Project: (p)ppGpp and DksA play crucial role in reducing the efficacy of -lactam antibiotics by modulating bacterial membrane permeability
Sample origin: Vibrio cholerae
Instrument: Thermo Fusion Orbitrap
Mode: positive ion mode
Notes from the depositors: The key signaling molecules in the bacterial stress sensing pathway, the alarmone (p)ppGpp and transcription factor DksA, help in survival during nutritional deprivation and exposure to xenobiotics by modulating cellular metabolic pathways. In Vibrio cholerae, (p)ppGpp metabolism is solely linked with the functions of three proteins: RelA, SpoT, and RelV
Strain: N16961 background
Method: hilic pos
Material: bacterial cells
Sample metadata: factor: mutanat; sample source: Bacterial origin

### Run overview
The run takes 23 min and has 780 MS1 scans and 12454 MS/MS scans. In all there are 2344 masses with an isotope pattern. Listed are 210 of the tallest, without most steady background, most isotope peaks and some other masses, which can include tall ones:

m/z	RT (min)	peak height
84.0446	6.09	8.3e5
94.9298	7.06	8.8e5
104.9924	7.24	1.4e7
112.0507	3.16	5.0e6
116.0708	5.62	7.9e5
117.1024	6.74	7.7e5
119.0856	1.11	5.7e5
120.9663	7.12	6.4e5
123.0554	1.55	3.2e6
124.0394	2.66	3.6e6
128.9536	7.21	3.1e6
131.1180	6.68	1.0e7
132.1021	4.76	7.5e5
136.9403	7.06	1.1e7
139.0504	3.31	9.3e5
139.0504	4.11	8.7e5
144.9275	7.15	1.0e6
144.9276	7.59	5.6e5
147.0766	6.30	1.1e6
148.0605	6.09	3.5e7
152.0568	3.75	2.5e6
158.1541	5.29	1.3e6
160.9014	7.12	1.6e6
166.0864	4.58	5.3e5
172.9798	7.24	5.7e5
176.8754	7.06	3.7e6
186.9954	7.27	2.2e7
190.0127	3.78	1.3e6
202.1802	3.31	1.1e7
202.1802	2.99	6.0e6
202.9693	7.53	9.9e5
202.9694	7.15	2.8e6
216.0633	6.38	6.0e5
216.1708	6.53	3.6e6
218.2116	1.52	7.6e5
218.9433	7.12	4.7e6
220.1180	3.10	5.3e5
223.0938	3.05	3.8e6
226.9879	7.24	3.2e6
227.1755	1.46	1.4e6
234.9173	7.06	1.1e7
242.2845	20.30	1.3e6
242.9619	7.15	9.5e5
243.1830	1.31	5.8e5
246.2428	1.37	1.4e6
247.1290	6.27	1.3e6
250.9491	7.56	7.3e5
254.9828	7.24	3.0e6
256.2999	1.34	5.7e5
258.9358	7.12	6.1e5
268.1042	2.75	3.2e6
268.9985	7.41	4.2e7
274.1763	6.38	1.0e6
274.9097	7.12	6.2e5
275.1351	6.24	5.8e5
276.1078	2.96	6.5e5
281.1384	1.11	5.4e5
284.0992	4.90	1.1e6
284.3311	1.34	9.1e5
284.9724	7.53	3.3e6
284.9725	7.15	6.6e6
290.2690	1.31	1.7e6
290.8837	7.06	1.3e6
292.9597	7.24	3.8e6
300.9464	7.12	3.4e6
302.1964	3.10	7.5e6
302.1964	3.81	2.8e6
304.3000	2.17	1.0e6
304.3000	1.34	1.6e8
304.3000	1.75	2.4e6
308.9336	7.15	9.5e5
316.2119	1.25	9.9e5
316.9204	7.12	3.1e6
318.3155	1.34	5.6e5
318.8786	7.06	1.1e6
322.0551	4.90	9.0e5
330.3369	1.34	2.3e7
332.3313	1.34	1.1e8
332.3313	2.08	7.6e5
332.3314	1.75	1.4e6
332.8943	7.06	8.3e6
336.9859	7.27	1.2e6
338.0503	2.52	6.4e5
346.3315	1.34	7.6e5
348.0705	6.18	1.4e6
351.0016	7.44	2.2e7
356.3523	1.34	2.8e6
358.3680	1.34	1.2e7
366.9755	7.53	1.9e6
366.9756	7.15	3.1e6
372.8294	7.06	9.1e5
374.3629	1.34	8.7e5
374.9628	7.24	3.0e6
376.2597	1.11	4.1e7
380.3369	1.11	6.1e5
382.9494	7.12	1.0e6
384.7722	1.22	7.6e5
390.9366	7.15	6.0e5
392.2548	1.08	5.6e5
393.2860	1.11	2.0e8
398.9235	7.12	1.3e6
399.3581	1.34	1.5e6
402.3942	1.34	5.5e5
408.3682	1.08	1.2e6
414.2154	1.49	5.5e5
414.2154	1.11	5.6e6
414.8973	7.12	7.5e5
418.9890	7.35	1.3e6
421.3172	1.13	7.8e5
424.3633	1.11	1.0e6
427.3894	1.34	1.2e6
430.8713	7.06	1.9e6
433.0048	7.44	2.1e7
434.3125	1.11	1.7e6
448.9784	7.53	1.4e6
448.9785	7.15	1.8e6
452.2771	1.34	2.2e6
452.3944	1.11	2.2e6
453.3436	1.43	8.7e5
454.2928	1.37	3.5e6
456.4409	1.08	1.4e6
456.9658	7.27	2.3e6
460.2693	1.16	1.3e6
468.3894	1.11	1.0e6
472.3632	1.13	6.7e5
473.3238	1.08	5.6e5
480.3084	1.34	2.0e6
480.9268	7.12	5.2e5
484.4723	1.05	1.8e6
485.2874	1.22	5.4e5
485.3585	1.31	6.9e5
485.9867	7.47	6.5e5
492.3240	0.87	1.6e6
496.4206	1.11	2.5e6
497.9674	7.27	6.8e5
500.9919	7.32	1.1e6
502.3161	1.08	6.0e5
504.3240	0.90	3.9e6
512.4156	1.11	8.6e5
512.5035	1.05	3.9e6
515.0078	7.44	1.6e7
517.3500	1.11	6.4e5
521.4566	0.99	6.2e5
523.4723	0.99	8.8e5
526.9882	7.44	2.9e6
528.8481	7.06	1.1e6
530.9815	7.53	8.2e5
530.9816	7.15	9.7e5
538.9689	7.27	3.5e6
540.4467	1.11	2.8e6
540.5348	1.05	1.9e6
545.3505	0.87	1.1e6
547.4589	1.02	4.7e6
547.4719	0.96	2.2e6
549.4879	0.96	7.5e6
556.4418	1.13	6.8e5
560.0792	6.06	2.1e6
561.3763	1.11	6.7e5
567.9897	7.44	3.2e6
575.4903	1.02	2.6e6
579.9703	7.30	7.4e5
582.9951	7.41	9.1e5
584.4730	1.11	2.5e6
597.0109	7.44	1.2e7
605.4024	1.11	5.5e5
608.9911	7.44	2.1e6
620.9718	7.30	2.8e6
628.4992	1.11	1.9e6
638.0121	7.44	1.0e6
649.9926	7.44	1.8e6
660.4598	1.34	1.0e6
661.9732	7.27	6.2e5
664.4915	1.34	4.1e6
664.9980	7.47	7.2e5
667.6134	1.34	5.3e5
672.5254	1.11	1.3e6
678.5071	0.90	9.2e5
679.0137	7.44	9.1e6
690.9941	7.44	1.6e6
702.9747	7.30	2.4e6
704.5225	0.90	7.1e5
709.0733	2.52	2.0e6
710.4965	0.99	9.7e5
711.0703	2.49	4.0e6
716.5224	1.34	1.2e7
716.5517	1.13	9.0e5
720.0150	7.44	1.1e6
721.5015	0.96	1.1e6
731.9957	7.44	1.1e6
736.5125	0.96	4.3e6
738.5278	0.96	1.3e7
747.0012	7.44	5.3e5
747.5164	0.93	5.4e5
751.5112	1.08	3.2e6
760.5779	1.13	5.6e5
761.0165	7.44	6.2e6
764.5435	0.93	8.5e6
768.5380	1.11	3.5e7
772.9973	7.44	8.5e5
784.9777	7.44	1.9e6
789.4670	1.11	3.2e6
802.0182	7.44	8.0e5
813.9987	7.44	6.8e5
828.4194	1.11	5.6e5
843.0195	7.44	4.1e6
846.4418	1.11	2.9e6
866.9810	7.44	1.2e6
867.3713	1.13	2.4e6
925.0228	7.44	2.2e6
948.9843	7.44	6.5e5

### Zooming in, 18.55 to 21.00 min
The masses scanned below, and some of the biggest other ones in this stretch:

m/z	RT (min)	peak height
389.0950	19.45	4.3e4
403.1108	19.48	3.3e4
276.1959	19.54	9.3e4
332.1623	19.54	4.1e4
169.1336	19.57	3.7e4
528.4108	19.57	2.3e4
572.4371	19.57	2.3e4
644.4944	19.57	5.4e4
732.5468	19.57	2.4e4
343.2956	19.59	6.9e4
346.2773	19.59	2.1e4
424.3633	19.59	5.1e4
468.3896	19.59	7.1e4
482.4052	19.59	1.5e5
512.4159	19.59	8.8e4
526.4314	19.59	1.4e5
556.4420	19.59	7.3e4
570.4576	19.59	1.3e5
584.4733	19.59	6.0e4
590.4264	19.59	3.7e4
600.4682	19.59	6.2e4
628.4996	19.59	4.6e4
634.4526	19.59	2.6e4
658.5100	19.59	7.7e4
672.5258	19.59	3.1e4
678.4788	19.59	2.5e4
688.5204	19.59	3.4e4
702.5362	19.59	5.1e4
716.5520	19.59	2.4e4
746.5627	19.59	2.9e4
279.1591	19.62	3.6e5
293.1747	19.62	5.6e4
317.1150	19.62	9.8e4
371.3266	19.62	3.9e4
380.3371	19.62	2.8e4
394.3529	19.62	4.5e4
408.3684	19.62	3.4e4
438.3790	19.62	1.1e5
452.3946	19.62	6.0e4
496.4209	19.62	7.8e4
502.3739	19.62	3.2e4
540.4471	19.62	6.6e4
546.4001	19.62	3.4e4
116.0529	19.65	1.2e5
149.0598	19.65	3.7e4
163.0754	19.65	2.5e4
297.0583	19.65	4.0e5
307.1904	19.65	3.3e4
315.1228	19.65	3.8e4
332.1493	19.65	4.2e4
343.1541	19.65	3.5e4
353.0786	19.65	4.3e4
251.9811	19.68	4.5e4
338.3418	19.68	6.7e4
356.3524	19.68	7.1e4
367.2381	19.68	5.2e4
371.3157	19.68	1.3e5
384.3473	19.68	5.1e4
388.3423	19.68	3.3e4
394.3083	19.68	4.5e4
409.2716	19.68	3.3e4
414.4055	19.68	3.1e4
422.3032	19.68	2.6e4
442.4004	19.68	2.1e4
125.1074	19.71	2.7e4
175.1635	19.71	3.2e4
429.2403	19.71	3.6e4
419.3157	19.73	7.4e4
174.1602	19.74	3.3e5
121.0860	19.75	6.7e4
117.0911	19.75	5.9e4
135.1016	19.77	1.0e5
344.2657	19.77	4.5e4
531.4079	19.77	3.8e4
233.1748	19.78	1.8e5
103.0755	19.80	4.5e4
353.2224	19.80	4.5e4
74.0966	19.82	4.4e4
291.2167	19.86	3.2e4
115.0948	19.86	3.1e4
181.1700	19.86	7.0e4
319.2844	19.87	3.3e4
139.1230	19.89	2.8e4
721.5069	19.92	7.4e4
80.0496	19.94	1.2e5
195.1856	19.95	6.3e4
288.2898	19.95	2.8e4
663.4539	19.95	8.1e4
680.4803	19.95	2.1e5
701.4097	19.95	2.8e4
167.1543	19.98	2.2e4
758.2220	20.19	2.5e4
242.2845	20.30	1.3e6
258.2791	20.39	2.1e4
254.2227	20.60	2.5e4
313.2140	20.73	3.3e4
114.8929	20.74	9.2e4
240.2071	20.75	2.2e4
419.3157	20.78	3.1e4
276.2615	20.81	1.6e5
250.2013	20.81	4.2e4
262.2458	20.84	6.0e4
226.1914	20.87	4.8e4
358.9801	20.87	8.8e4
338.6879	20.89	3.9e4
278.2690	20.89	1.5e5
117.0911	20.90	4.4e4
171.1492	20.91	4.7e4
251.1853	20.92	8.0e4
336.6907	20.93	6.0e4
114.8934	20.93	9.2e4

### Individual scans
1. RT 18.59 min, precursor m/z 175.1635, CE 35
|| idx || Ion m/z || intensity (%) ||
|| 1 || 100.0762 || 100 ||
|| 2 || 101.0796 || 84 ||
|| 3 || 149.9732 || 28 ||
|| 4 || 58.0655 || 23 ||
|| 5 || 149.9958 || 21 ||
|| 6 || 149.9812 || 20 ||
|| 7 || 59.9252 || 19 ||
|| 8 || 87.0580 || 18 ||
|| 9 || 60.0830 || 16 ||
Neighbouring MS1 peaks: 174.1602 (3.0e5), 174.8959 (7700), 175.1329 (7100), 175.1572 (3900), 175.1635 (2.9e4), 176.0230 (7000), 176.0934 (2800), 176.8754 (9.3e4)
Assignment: Ion formula C8H20N3O+; adduct and structure open. The selected precursor is its M+1 isotope peak.

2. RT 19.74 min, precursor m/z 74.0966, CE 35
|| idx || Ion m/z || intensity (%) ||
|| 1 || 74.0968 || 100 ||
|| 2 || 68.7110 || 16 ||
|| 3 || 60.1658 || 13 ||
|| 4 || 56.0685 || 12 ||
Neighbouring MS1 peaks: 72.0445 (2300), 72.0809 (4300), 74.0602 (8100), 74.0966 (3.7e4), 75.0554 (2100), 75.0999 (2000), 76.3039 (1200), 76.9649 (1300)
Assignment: Ion formula C4H12N+; adduct and structure open. This scan alone may not settle the call.

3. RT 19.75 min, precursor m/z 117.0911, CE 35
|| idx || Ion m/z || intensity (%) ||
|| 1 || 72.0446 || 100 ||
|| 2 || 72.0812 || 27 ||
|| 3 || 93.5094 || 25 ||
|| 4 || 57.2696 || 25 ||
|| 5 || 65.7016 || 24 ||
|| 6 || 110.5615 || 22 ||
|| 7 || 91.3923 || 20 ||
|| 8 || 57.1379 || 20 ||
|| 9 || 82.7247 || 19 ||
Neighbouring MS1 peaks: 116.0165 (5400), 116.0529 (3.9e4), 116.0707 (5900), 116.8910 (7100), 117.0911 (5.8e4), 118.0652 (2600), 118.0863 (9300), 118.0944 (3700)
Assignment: C6H13O2+; most likely C6H12O2 as [M+H]+. No structure assigned. Some main peaks are unassigned, so the spectrum may be mixed.

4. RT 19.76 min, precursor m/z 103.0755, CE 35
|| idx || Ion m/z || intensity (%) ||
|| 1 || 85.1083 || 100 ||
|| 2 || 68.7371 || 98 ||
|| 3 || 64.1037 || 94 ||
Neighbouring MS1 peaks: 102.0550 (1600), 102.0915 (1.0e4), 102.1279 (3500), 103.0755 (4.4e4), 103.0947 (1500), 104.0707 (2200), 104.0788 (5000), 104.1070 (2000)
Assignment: Tentative composition C5H11O2+. This ion alone may not settle the call. Some main peaks are unassigned, so the spectrum may be mixed.

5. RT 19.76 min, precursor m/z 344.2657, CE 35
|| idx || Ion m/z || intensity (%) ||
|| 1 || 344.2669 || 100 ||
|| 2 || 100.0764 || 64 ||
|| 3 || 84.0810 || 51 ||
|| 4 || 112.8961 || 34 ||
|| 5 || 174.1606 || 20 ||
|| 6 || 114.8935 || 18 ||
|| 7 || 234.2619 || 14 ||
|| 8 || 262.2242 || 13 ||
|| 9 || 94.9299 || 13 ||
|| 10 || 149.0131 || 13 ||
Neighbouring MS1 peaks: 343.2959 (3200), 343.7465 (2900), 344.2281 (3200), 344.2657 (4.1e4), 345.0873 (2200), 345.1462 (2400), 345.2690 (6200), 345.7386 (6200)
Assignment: No confident formula. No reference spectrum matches.

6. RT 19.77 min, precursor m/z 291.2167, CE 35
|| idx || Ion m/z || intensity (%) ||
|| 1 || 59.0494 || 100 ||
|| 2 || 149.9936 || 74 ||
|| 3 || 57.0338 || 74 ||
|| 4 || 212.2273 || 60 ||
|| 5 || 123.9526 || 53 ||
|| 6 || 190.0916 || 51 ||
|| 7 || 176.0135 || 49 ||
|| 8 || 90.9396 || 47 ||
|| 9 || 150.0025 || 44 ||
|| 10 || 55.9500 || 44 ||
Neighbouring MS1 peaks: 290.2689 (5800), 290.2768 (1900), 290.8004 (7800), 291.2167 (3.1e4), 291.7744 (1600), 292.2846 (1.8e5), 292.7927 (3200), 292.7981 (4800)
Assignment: Tentative composition C15H31O5+. Some main peaks are unassigned, so the spectrum may be mixed.

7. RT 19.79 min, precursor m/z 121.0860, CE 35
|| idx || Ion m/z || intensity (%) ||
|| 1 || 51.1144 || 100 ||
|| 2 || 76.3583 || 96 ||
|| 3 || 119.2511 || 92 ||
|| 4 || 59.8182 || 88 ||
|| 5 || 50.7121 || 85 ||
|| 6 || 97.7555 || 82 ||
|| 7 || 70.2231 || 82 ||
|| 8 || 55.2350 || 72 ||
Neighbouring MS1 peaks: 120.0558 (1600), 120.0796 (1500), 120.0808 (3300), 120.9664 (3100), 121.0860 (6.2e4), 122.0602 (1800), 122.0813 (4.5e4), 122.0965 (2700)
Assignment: Tentative composition C5H13O3+. This scan alone may not settle the call. Some main peaks are unassigned, so the spectrum may be mixed.

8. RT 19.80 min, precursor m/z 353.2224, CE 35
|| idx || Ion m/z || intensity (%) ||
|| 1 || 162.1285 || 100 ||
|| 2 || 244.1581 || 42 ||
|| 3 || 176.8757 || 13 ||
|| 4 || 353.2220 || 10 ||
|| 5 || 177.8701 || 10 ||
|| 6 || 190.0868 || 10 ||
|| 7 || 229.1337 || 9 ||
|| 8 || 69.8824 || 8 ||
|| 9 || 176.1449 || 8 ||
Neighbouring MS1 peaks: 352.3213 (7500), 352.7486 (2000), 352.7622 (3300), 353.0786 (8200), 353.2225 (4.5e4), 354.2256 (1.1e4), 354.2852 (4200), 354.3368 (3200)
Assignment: Ion formula C22H29N2O2+; adduct and structure open. Likely class: Oxazinanes.
Peaks: 353.2220 = C22H29N2O2+ precursor; 244.1581 = C15H20N2O+•; 229.1337 = C14H17N2O+; 190.0868 = C11H12NO2+; 176.1449 = C12H18N+; 162.1285 = C11H16N+

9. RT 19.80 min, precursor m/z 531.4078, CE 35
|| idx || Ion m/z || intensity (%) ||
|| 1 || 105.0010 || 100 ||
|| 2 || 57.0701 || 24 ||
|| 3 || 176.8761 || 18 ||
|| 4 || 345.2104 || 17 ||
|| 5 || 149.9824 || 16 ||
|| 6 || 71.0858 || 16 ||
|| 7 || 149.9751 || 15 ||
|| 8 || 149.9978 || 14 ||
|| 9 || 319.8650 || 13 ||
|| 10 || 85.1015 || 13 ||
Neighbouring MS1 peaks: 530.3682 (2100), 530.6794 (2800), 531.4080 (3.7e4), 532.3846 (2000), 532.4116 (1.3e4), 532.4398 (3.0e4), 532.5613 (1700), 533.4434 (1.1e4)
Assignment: Tentative composition C30H59O5S+.
Peaks: 345.2104 = C18H33O4S+; 105.0010 = C3H5O2S+; 85.1015 = C6H13+; 71.0858 = C5H11+; 57.0701 = C4H9+
Possible structures for C30H58O5S [M+H]+ (probability): Didodecyl 3,3'-sulphinylbispropionate, CCCCCCCCCCCCOC(=O)CC[S+]([O-])CCC(=O)OCCCCCCCCCCCC (0.46); none of these (0.54)

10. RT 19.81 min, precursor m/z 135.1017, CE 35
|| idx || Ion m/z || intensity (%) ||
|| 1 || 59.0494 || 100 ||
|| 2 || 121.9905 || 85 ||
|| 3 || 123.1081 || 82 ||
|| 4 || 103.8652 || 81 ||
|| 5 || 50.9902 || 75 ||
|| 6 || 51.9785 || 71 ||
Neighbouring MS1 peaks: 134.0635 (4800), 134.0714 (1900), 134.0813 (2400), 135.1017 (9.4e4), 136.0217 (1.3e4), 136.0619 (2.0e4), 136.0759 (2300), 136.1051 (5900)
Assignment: C6H15O3+; most likely C6H14O3 as [M+H]+. No structure assigned. Some main peaks are unassigned, so the spectrum may be mixed.

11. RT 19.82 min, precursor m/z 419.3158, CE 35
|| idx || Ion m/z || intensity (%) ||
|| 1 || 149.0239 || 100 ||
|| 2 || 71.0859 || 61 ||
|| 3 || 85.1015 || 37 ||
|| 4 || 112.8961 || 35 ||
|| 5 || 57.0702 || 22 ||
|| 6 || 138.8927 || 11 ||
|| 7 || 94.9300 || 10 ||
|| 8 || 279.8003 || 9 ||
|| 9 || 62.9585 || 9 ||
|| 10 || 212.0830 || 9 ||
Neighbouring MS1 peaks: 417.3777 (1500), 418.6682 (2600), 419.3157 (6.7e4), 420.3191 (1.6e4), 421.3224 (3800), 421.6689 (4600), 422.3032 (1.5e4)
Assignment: C26H43O4+; most likely C26H42O4 as [M+H]+. No structure assigned. Likely class: Benzene and substituted derivatives.
Peaks: 149.0239 = C8H5O3+; 85.1015 = C6H13+; 71.0859 = C5H11+; 57.0702 = C4H9+

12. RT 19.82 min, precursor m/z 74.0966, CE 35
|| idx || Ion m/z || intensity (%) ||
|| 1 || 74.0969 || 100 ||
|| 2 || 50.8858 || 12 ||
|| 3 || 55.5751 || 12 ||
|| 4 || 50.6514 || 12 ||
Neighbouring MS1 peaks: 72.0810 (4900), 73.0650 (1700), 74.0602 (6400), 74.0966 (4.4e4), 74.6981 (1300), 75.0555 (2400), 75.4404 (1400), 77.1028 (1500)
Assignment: Ion formula C4H12N+; adduct and structure open. This scan alone may not settle the call.

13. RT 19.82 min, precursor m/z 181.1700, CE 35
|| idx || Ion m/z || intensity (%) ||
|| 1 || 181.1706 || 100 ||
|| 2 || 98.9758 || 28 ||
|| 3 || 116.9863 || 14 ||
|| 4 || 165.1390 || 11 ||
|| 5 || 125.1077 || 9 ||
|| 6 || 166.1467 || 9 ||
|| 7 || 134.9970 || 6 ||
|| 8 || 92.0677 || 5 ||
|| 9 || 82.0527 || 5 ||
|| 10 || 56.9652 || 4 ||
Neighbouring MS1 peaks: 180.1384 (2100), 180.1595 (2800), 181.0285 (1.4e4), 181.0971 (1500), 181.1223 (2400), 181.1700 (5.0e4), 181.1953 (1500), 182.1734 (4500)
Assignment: Mass differences fit C4H8 to 125.1077. No confident formula. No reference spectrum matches.

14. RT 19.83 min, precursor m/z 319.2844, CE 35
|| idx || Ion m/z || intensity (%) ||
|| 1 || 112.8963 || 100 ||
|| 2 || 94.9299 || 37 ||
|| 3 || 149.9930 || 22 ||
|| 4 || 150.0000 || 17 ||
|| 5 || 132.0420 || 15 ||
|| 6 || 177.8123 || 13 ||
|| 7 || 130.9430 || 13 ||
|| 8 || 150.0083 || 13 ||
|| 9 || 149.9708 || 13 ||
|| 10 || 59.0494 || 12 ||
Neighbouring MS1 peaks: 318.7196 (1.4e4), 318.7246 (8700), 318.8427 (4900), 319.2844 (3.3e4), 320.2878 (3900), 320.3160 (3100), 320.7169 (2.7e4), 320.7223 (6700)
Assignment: Tentative composition C18H39O4+. This ion alone may not settle the call. Some main peaks are unassigned, so the spectrum may be mixed.

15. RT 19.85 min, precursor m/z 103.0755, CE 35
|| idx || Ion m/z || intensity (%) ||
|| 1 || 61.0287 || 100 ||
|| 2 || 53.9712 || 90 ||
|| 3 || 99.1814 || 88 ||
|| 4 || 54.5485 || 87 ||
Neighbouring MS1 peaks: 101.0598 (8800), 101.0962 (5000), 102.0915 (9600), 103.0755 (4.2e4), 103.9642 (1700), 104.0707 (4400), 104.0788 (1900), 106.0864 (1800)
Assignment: C5H11O2+; most likely C5H10O2 as [M+H]+. No structure assigned. Some main peaks are unassigned, so the spectrum may be mixed.

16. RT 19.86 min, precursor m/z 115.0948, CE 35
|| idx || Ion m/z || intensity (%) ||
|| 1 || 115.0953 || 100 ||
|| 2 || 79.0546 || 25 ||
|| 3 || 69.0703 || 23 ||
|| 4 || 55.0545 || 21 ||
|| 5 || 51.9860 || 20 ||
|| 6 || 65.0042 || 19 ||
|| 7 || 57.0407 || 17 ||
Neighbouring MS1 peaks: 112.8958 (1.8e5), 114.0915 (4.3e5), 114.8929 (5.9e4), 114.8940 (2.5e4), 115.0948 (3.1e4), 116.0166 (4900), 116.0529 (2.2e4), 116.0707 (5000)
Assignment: Ion formula C6H12NO+; adduct and structure open. The selected precursor is its M+1 isotope peak. The spectrum may be mixed.

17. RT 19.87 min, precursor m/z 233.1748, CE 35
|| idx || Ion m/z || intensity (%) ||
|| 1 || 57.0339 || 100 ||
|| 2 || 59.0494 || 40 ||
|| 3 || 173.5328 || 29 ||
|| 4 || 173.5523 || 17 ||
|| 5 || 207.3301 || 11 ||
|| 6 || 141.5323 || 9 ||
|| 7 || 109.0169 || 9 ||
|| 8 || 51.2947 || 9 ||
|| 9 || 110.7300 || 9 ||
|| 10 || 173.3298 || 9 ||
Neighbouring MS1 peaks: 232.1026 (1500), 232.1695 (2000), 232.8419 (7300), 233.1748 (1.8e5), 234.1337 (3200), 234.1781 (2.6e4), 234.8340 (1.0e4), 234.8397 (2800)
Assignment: Ion formula C12H25O4+; adduct and structure open.
Peaks: 59.0494 = C3H7O+; 57.0339 = C3H5O+
Possible structures (probability): 3-[3-(3-prop-2-enoxypropoxy)propoxy]propan-1-ol, C=CCOCCCOCCCOCCCO as [M+H]+ (0.10); Tetrapropylene glycol, CC(O)COC(C)COC(C)COC(C)CO as [M+H-H2O]+ (0.05); none of these (0.85)

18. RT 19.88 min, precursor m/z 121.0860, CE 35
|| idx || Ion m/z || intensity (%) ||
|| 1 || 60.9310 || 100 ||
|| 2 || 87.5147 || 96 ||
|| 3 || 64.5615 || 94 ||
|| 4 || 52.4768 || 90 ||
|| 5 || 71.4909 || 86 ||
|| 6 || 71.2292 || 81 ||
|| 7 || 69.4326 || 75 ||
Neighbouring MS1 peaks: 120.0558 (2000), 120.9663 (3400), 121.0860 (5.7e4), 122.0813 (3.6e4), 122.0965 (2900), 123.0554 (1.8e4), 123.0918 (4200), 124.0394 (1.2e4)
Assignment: Tentative composition C5H13O3+. This scan alone may not settle the call. Some main peaks are unassigned, so the spectrum may be mixed.

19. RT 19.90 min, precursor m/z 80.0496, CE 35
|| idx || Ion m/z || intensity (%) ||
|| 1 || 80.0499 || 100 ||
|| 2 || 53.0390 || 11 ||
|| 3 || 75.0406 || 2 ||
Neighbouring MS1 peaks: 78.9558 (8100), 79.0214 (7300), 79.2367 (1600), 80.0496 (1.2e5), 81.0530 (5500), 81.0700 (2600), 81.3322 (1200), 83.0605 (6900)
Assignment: Ion formula C5H6N+; adduct and structure open. This scan alone may not settle the call.
Peaks: 80.0499 = C5H6N+ precursor; 53.0390 = C4H5+

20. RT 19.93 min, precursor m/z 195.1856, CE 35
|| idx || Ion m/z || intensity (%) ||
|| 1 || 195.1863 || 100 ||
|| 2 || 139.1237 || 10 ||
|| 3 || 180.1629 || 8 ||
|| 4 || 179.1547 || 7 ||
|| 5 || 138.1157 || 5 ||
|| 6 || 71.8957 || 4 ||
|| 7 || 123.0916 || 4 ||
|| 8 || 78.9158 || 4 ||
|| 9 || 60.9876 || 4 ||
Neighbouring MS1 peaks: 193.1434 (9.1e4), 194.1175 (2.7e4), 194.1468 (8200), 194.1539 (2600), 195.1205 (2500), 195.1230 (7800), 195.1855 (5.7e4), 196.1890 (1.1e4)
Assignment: Ion formula C12H23N2+; adduct and structure open.
Peaks: 195.1863 = C12H23N2+ precursor; 179.1547 = C11H19N2+; 139.1237 = C8H15N2+; 123.0916 = C7H11N2+

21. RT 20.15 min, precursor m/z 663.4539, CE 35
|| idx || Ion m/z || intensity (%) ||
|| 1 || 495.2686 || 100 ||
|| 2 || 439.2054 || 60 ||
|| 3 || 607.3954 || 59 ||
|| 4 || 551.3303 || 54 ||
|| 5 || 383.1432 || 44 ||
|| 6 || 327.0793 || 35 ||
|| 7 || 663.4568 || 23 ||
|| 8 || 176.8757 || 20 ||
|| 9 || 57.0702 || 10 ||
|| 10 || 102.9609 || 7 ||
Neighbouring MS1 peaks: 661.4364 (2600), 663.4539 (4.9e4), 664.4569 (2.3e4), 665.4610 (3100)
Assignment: [M+H]+ of C42H63O4P, probably Tris(2,4-di-tert-butylphenyl)phosphate, CC(C)(C)c1ccc(OP(=O)(Oc2ccc(C(C)(C)C)cc2C(C)(C)C)Oc2ccc(C(C)(C)C)cc2C(C)(C)C)c(C(C)(C)C)c1.
Peaks: 663.4568 = C42H64O4P+ precursor; 607.3954 = C38H56O4P+; 551.3303 = C34H48O4P+; 495.2686 = C30H40O4P+; 439.2054 = C26H32O4P+; 383.1432 = C22H24O4P+; 327.0793 = C18H16O4P+; 57.0702 = C4H9+ (piece *C(C)(C)C)
Possible structures for C42H63O4P [M+H]+ (probability): Tris(2,4-di-tert-butylphenyl)phosphate, CC(C)(C)c1ccc(OP(=O)(Oc2ccc(C(C)(C)C)cc2C(C)(C)C)Oc2ccc(C(C)(C)C)cc2C(C)(C)C)c(C(C)(C)C)c1 (0.75); tris(3,5-ditert-butylphenyl) phosphate, CC(C)(C)c1cc(OP(=O)(Oc2cc(C(C)(C)C)cc(C(C)(C)C)c2)Oc2cc(C(C)(C)C)cc(C(C)(C)C)c2)cc(C(C)(C)C)c1 (0.04); none of these (0.21)

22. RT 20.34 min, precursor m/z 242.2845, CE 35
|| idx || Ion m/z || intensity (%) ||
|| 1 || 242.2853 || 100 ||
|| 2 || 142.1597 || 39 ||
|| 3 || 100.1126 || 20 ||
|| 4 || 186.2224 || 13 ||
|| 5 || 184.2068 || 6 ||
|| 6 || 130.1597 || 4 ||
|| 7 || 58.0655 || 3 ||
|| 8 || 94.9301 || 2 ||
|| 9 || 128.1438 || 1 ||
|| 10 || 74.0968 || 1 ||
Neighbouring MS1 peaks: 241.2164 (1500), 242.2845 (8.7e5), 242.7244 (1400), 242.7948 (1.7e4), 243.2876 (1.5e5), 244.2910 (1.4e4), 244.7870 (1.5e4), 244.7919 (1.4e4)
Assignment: Putatively Tetrabutylammonium (C16H36N, [M]+): CCCC[N+](CCCC)(CCCC)CCCC. Class: Organic nitrogen compounds > Organonitrogen compounds.
Peaks: 242.2853 = C16H36N+ precursor; 186.2224 = C12H28N+; 184.2068 = C12H26N+; 142.1597 = C9H20N+; 130.1597 = C8H20N+; 128.1438 = C8H18N+; 100.1126 = C6H14N+; 74.0968 = C4H12N+

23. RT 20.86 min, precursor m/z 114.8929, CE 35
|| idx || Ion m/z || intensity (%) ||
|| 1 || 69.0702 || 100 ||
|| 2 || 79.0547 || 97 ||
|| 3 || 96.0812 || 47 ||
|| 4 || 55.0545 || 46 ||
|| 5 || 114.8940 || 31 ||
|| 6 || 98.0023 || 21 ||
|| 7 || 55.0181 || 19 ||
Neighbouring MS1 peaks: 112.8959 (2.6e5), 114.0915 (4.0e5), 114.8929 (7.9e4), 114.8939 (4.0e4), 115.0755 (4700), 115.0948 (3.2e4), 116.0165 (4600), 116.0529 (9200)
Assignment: No confident formula. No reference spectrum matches. The spectrum may be mixed.

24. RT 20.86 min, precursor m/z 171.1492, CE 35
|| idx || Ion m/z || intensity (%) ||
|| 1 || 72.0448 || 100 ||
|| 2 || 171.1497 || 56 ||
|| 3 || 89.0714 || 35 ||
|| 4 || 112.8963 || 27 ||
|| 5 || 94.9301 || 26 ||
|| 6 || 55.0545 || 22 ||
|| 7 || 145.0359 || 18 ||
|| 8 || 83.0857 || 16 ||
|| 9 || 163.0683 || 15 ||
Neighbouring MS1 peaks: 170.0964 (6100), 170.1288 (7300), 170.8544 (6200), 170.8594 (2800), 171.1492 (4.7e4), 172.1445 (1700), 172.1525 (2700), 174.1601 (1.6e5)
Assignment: [M+H]+ of C9H18N2O; best candidate, uncertain: 3-Cyclohexyl-1,1-dimethylurea, CN(C)C(=O)NC1CCCCC1.
Peaks: 171.1497 = C9H19N2O+ precursor; 89.0714 = C3H9N2O+; 83.0857 = C6H11+; 72.0448 = C3H6NO+; 55.0545 = C4H7+
Possible structures for C9H18N2O [M+H]+ (probability): 3-Cyclohexyl-1,1-dimethylurea, CN(C)C(=O)NC1CCCCC1 (0.60); N,N,4,4,6-pentamethyl-5,6-dihydro-1,3-oxazin-2-amine, CC1CC(C)(C)N=C(N(C)C)O1 (0.05); none of these (0.35)

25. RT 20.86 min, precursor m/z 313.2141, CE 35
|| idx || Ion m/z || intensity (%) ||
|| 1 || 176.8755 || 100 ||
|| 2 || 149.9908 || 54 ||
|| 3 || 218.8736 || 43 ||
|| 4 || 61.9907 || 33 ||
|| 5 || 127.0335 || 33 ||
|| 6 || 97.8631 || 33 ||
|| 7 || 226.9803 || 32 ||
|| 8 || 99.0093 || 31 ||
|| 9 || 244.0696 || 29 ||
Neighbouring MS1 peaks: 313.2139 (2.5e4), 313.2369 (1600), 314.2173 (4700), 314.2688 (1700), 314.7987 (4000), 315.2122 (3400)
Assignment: Ion formula C16H34KO3+; adduct and structure open. This ion alone may not settle the call. Some main peaks are unassigned, so the spectrum may be mixed.

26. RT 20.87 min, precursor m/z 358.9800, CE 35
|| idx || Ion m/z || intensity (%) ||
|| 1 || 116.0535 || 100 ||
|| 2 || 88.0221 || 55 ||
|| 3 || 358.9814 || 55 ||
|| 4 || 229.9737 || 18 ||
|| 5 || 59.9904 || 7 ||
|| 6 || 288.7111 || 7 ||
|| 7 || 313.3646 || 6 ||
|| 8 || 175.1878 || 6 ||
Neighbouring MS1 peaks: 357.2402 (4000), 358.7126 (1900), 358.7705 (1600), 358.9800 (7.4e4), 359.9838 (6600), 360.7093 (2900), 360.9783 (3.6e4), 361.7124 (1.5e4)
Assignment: Likely aluminium adduct ion: AlC15H8O7S+.

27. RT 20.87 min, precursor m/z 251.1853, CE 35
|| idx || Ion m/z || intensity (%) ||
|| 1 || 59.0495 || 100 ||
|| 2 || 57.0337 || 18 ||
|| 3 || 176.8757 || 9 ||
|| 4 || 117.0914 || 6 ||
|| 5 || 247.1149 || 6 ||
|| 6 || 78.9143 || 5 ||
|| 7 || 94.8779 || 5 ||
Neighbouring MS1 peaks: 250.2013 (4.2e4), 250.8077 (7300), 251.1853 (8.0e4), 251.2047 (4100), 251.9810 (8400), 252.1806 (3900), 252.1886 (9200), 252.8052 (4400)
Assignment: [M+H]+ of C12H26O5; best candidate, uncertain: Tetrapropylene glycol, CC(O)COC(C)COC(C)COC(C)CO. Likely class: Organooxygen compounds.
Peaks: 117.0914 = C6H13O2+; 59.0495 = C3H7O+; 57.0337 = C3H5O+
Possible structures for C12H26O5 [M+H]+ (probability): Tetrapropylene glycol, CC(O)COC(C)COC(C)COC(C)CO (0.53); CC(O)COC(C)COCC(C)OCC(C)O (0.06); 1-[2-[2-(2-hydroxypropoxy)propoxy]propoxy]propan-2-ol, CC(O)COCC(C)OCC(C)OCC(C)O (0.05); CC(O)COCC(C)OC(C)COCC(C)O (0.05); 3-[3-[3-(3-hydroxypropoxy)propoxy]propoxy]propan-1-ol, OCCCOCCCOCCCOCCCO (0.05); none of these (0.26)

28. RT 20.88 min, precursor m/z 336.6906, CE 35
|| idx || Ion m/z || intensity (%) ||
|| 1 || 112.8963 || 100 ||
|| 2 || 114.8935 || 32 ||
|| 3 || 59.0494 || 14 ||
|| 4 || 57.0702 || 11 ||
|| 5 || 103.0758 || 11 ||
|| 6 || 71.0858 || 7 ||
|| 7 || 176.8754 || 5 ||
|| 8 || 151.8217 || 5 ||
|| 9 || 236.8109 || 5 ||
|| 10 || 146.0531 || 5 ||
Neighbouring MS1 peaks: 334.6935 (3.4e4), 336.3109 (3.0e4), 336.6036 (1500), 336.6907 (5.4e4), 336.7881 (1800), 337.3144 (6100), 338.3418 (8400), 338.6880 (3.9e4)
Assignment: Likely inorganic or metal-containing ion.

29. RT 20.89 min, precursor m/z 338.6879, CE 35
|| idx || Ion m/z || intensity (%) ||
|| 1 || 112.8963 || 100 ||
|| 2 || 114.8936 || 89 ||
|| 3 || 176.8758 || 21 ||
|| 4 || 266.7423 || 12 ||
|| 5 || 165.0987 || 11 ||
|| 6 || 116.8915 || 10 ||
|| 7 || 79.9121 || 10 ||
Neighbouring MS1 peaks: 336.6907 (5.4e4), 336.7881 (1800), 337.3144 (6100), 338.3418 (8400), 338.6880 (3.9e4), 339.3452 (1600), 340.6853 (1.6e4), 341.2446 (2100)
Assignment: Likely inorganic or metal-containing ion. This scan alone may not settle the call.

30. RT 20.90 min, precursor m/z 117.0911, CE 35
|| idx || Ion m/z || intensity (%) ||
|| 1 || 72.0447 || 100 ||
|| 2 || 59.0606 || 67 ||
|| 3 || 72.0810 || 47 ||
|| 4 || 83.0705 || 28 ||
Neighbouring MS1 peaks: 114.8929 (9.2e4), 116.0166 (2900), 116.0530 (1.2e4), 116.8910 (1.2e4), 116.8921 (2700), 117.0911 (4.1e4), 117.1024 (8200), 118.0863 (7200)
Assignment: C6H13O2+; most likely C6H12O2 as [M+H]+. No structure assigned. Some main peaks are unassigned, so the spectrum may be mixed.

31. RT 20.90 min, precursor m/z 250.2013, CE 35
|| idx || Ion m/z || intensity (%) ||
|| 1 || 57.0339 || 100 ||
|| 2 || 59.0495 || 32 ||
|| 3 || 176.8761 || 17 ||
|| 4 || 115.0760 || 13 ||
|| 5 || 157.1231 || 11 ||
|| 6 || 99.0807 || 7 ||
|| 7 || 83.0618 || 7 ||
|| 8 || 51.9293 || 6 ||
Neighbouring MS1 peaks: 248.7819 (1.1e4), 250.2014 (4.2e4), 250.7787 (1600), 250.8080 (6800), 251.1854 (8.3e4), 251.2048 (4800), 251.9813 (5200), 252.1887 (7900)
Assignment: Tentative composition C12H28NO4+.
Peaks: 157.1231 = C9H17O2+; 115.0760 = C6H11O2+; 99.0807 = C6H11O+; 59.0495 = C3H7O+; 57.0339 = C3H5O+
Possible structures for C12H24O4 [M+NH4]+ (probability): C=CCOCC(C)OCC(C)OCC(C)O (0.31); 2-[2-(2-prop-2-enoxypropoxy)propoxy]propan-1-ol, C=CCOC(C)COC(C)COC(C)CO (0.05); none of these (0.64)

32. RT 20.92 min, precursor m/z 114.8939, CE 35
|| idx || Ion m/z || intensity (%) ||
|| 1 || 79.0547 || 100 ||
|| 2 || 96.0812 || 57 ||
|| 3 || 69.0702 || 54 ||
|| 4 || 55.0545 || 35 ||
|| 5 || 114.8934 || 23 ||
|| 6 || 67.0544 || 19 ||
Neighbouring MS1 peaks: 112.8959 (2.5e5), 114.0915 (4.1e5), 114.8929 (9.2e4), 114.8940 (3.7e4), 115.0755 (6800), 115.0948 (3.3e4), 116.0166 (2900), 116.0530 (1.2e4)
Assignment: No confident formula. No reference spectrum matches.

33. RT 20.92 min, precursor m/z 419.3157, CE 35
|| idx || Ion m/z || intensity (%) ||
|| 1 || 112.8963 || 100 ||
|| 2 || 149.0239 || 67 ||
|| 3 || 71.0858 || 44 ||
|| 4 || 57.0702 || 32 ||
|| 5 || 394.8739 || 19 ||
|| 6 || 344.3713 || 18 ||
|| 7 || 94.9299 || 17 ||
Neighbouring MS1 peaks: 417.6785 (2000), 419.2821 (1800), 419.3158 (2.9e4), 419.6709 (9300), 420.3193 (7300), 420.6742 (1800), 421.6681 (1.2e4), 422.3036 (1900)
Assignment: Ion formula C26H43O4+; adduct and structure open. This scan alone may not settle the call. Some main peaks are unassigned, so the spectrum may be mixed.

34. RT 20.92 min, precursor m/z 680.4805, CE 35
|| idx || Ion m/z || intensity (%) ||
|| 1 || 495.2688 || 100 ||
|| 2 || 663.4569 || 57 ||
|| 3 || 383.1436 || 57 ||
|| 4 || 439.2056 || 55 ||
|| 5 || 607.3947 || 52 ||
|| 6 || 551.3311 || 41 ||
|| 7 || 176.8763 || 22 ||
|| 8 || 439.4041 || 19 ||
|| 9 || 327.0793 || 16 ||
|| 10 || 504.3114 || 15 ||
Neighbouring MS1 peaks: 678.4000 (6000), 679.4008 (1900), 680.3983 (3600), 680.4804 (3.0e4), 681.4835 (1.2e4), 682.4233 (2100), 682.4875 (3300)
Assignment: This mass peaks at the same time as that of scan 21, and together they fit one molecule, C42H63O4P, as [M+H]+ there and [M+NH4]+ here. [M+NH4]+ of C42H63O4P, probably Tris(2,4-di-tert-butylphenyl)phosphate, CC(C)(C)c1ccc(OP(=O)(Oc2ccc(C(C)(C)C)cc2C(C)(C)C)Oc2ccc(C(C)(C)C)cc2C(C)(C)C)c(C(C)(C)C)c1. Likely class: Organic phosphoric acids and derivatives.
Peaks: 663.4569 = C42H64O4P+; 607.3947 = C38H56O4P+; 551.3311 = C34H48O4P+; 495.2688 = C30H40O4P+; 439.2056 = C26H32O4P+; 383.1436 = C22H24O4P+; 327.0793 = C18H16O4P+
Possible structures for C42H63O4P [M+NH4]+ (probability): Tris(2,4-di-tert-butylphenyl)phosphate, CC(C)(C)c1ccc(OP(=O)(Oc2ccc(C(C)(C)C)cc2C(C)(C)C)Oc2ccc(C(C)(C)C)cc2C(C)(C)C)c(C(C)(C)C)c1 (0.82); none of these (0.18)

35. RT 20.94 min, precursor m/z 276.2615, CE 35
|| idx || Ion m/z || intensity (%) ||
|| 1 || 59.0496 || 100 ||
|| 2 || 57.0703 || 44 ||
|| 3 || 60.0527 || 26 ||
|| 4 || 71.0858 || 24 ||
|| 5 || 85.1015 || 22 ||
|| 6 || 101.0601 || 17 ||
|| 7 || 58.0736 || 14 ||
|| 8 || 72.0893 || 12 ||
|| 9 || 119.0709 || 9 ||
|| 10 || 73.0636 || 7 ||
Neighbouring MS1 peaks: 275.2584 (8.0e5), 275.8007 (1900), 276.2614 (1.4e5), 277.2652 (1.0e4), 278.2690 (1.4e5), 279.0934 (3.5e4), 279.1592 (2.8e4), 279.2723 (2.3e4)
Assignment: C16H35O3+; most likely C16H34O3 as [M+H]+. No structure assigned. The selected precursor is its M+1 isotope peak.

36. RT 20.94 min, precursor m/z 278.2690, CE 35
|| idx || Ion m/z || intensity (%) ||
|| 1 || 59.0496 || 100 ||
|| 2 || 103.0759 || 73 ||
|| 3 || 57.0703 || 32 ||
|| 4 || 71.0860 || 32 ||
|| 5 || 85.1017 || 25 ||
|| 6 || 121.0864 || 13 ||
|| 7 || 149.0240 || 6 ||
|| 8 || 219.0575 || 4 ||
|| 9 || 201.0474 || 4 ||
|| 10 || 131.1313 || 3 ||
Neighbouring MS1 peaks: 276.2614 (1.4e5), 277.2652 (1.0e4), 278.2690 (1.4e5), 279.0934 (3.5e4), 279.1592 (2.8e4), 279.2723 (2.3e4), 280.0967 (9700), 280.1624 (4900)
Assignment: [M+NH4]+ of C15H32O3; a weak lead is 1-[2-(2-methoxyethoxy)ethoxy]decane, CCCCCCCCCCOCCOCCOC or something close to it. Likely class: Organooxygen compounds.
Peaks: 121.0864 = C5H13O3+; 103.0759 = C5H11O2+; 85.1017 = C6H13+; 71.0860 = C5H11+; 59.0496 = C3H7O+; 57.0703 = C4H9+

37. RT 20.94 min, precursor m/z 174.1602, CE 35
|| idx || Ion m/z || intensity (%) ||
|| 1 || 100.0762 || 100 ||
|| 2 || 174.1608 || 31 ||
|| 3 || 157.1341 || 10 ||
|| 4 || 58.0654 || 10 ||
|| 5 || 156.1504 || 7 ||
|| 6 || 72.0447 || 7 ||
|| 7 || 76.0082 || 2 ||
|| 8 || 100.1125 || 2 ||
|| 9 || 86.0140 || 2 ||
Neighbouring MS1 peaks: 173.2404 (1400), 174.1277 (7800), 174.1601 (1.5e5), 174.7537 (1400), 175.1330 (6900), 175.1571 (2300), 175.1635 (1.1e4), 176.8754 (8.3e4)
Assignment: [M+H]+ of C8H19N3O; best candidate, uncertain: N-[3-(3-aminopropylamino)propyl]acetamide, CC(=O)NCCCNCCCN. Likely class: Carboxylic acids and derivatives.
Peaks: 174.1608 = C8H20N3O+ precursor; 157.1341 = C8H17N2O+; 156.1504 = C8H18N3+; 100.0762 = C5H10NO+; 72.0447 = C3H6NO+; 58.0654 = C3H8N+
Possible structures for C8H19N3O [M+H]+ (probability): N-[3-(3-aminopropylamino)propyl]acetamide, CC(=O)NCCCNCCCN (0.52); none of these (0.48)

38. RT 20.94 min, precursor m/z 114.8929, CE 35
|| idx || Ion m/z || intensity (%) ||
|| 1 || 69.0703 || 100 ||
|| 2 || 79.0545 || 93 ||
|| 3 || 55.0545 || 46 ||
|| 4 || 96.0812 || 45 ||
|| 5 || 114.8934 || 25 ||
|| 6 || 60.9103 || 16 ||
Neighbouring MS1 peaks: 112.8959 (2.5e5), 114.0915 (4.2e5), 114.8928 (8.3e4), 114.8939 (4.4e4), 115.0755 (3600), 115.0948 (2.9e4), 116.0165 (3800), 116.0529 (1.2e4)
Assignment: No confident formula. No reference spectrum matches. The spectrum may be mixed.

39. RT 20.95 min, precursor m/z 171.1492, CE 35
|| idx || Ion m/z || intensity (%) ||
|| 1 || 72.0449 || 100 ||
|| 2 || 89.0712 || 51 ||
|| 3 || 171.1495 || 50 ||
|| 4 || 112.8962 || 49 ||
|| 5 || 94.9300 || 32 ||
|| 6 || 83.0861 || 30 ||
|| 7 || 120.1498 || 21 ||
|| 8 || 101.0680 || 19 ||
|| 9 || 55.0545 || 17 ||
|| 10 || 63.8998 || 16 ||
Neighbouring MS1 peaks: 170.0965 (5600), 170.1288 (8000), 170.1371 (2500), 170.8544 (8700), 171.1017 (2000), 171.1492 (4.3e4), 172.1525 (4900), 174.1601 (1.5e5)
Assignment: [M+H]+ of C9H18N2O; best candidate, uncertain: 3-Cyclohexyl-1,1-dimethylurea, CN(C)C(=O)NC1CCCCC1.
Peaks: 171.1495 = C9H19N2O+ precursor; 89.0712 = C3H9N2O+; 83.0861 = C6H11+; 72.0449 = C3H6NO+; 55.0545 = C4H7+
Possible structures for C9H18N2O [M+H]+ (probability): 3-Cyclohexyl-1,1-dimethylurea, CN(C)C(=O)NC1CCCCC1 (0.59); N,N,4,4,6-pentamethyl-5,6-dihydro-1,3-oxazin-2-amine, CC1CC(C)(C)N=C(N(C)C)O1 (0.05); none of these (0.36)

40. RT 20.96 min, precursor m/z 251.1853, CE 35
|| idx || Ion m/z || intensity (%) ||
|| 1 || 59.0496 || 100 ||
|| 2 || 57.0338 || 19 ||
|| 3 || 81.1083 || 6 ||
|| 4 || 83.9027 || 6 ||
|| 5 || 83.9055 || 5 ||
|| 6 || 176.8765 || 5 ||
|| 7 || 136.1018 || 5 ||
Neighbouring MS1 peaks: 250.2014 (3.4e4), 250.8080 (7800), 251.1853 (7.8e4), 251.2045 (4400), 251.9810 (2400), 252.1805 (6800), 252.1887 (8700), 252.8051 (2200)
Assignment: [M+H]+ of C12H26O5; best candidate, uncertain: Tetrapropylene glycol, CC(O)COC(C)COC(C)COC(C)CO. Likely class: Organooxygen compounds.
Peaks: 59.0496 = C3H7O+; 57.0338 = C3H5O+
Possible structures for C12H26O5 [M+H]+ (probability): Tetrapropylene glycol, CC(O)COC(C)COC(C)COC(C)CO (0.52); CC(O)COC(C)COCC(C)OCC(C)O (0.06); 1-[2-[2-(2-hydroxypropoxy)propoxy]propoxy]propan-2-ol, CC(O)COCC(C)OCC(C)OCC(C)O (0.05); CC(O)COCC(C)OC(C)COCC(C)O (0.05); 3-[3-[3-(3-hydroxypropoxy)propoxy]propoxy]propan-1-ol, OCCCOCCCOCCCOCCCO (0.05); none of these (0.27)

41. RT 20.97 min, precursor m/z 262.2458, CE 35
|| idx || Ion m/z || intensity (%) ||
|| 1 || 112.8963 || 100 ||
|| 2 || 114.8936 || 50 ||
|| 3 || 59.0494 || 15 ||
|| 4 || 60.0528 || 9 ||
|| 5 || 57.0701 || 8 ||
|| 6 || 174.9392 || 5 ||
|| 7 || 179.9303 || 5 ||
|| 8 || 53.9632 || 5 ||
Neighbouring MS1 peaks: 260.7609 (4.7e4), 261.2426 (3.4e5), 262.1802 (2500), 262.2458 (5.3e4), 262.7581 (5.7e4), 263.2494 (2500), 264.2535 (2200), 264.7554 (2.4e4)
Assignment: Ion formula C15H33O3+; adduct and structure open. The selected precursor is its M+1 isotope peak. The spectrum may be mixed.

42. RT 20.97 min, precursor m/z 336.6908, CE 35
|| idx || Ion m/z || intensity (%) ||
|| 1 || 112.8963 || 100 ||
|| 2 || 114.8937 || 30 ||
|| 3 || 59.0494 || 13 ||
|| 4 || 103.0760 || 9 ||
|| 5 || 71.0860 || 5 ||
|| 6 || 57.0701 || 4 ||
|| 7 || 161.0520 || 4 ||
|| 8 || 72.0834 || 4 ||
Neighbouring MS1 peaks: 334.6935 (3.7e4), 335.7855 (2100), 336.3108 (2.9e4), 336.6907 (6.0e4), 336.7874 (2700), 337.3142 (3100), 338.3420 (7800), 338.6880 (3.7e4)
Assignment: Likely inorganic or metal-containing ion.

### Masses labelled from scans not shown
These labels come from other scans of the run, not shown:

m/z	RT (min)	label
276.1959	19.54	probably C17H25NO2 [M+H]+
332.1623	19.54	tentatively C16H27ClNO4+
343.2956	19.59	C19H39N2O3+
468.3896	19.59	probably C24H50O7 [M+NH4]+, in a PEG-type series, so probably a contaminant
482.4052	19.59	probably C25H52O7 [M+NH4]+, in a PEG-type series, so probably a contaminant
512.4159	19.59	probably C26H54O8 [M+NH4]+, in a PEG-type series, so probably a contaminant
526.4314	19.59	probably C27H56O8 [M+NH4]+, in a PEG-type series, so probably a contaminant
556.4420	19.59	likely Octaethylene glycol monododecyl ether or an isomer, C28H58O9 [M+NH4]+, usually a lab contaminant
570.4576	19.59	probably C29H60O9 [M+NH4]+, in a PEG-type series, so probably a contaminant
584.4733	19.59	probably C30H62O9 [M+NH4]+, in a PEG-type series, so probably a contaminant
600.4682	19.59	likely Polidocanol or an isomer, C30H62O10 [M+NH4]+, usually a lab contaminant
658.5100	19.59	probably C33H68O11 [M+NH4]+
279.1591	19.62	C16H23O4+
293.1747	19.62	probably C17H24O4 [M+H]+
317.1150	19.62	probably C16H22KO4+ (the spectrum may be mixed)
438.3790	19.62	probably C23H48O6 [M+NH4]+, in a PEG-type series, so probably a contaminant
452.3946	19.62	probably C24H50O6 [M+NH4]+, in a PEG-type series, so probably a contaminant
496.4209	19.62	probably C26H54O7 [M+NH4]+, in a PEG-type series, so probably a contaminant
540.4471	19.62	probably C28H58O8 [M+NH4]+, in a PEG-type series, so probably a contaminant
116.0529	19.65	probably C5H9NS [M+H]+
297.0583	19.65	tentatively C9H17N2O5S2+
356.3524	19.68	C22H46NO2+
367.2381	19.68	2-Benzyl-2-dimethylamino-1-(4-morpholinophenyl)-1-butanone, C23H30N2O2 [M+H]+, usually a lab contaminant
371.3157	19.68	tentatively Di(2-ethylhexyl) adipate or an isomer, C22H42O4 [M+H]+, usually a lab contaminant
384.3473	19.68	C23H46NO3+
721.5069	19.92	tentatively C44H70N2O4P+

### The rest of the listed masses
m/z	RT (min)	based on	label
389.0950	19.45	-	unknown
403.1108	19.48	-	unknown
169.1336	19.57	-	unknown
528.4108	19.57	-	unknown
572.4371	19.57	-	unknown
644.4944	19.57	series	likely a PEG-type polymer or detergent, one of a series with steps of C2H4O
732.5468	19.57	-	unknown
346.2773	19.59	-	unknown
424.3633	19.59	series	likely a PEG-type polymer or detergent, one of a series with steps of C2H4O
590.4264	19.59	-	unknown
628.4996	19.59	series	likely a PEG-type polymer or detergent, one of a series with steps of C2H4O
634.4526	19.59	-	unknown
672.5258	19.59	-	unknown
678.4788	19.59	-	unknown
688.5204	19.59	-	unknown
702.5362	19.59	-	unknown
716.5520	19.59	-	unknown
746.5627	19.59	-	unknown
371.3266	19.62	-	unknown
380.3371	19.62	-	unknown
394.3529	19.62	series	likely a PEG-type polymer or detergent, one of a series with steps of C2H4O
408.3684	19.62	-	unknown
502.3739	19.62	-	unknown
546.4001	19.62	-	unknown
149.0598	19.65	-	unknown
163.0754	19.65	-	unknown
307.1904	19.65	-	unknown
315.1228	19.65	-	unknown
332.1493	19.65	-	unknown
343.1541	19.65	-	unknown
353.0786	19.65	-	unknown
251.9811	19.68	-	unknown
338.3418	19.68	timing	probably [M+H-H2O]+ of the molecule that gives 356.3524 (C22H45NO2)
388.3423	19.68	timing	probably [M+NH4]+ of the molecule that gives 371.3157 (tentatively Di(2-ethylhexyl) adipate or an isomer), usually a lab contaminant
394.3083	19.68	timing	probably [M+K]+ of the molecule that gives 356.3524 (C22H45NO2)
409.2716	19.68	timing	probably [M+K]+ of the molecule that gives 371.3157 (tentatively Di(2-ethylhexyl) adipate or an isomer), usually a lab contaminant
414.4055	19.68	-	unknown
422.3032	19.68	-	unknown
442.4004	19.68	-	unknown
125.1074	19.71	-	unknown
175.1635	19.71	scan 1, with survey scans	probably an isotope peak of 174.1602
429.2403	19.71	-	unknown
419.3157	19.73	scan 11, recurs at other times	probably C26H42O4 [M+H]+ (perhaps background, or a peak's tail)
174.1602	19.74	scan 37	tentatively N-[3-(3-aminopropylamino)propyl]acetamide, C8H19N3O [M+H]+
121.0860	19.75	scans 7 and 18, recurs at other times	tentatively C5H13O3+ (the spectrum may be mixed) (perhaps background, or a peak's tail)
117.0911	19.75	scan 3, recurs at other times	probably C6H12O2 [M+H]+ (the spectrum may be mixed) (perhaps background, or a peak's tail)
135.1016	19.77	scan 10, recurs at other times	probably C6H14O3 [M+H]+ (the spectrum may be mixed) (perhaps background, or a peak's tail)
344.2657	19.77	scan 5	unknown
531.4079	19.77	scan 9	tentatively C30H59O5S+
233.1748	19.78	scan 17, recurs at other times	C12H25O4+ (perhaps background, or a peak's tail)
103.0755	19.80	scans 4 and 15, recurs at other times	probably C5H10O2 [M+H]+ (the spectrum may be mixed) (perhaps background, or a peak's tail)
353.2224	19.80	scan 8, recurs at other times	C22H29N2O2+ (perhaps background, or a peak's tail)
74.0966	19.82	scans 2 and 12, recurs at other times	probably C4H12N+ (perhaps background, or a peak's tail)
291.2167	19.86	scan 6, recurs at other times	tentatively C15H31O5+ (the spectrum may be mixed) (perhaps background, or a peak's tail)
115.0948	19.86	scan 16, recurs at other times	perhaps an isotope peak of C6H12NO+ (perhaps background, or a peak's tail)
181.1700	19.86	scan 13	unknown
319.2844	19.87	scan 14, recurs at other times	tentatively C18H39O4+ (the spectrum may be mixed) (perhaps background, or a peak's tail)
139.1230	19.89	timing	probably an in-source fragment of the molecule that gives 195.1856 (C12H23N2+)
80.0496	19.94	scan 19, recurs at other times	probably C5H6N+ (perhaps background, or a peak's tail)
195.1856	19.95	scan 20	C12H23N2+
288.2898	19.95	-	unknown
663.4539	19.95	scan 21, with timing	probably [M+H]+ of the molecule that gives 680.4803 (likely Tris(2,4-di-tert-butylphenyl)phosphate), usually a lab contaminant
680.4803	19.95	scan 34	likely Tris(2,4-di-tert-butylphenyl)phosphate, C42H63O4P [M+NH4]+, usually a lab contaminant
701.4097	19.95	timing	probably [M+K]+ of the molecule that gives 680.4803 (likely Tris(2,4-di-tert-butylphenyl)phosphate), usually a lab contaminant
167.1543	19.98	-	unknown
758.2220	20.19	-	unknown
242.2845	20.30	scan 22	putatively Tetrabutylammonium, C16H36N [M]+, usually a lab contaminant
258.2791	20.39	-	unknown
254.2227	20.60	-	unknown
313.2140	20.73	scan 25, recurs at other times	probably C16H34KO3+ (the spectrum may be mixed) (perhaps background, or a peak's tail)
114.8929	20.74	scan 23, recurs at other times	unknown (perhaps background, or a peak's tail)
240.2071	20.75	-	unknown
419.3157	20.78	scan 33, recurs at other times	probably C26H43O4+ (the spectrum may be mixed) (perhaps background, or a peak's tail)
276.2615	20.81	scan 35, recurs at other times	perhaps an isotope peak of C16H35O3+ (perhaps background, or a peak's tail)
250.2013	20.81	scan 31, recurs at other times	tentatively C12H28NO4+ (perhaps background, or a peak's tail)
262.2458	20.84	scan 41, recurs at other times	perhaps an isotope peak of C15H33O3+ (perhaps background, or a peak's tail)
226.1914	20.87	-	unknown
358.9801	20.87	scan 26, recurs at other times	probably an aluminium adduct ion (perhaps background, or a peak's tail)
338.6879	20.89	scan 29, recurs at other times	probably an inorganic or metal-containing ion (perhaps background, or a peak's tail)
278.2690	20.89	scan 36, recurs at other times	tentatively 1-[2-(2-methoxyethoxy)ethoxy]decane or an isomer, C15H32O3 [M+NH4]+, usually a lab contaminant (perhaps background, or a peak's tail)
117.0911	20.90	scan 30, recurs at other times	probably C6H12O2 [M+H]+ (the spectrum may be mixed) (perhaps background, or a peak's tail)
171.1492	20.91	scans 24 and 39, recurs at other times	tentatively 3-Cyclohexyl-1,1-dimethylurea, C9H18N2O [M+H]+ (perhaps background, or a peak's tail)
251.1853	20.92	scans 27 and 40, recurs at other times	tentatively Tetrapropylene glycol, C12H26O5 [M+H]+, usually a lab contaminant (perhaps background, or a peak's tail)
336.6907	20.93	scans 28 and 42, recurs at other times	probably an inorganic or metal-containing ion (perhaps background, or a peak's tail)
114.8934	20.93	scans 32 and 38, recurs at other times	unknown (perhaps background, or a peak's tail)

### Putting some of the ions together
- At 19.68 min, 3 masses probably come from one molecule, tentatively Di(2-ethylhexyl) adipate or an isomer (C22H42O4), usually a lab contaminant: 371.3157 [M+H]+, 388.3423 [M+NH4]+ and 409.2716 [M+K]+.
- At 19.68 min, 3 masses probably come from one molecule, C22H45NO2: 356.3524 [M+H]+, 394.3083 [M+K]+ and 338.3418 [M+H-H2O]+.
- At 19.95 min, 3 masses probably come from one molecule, likely Tris(2,4-di-tert-butylphenyl)phosphate (C42H63O4P), usually a lab contaminant: 680.4803 [M+NH4]+, 663.4539 [M+H]+ and 701.4097 [M+K]+.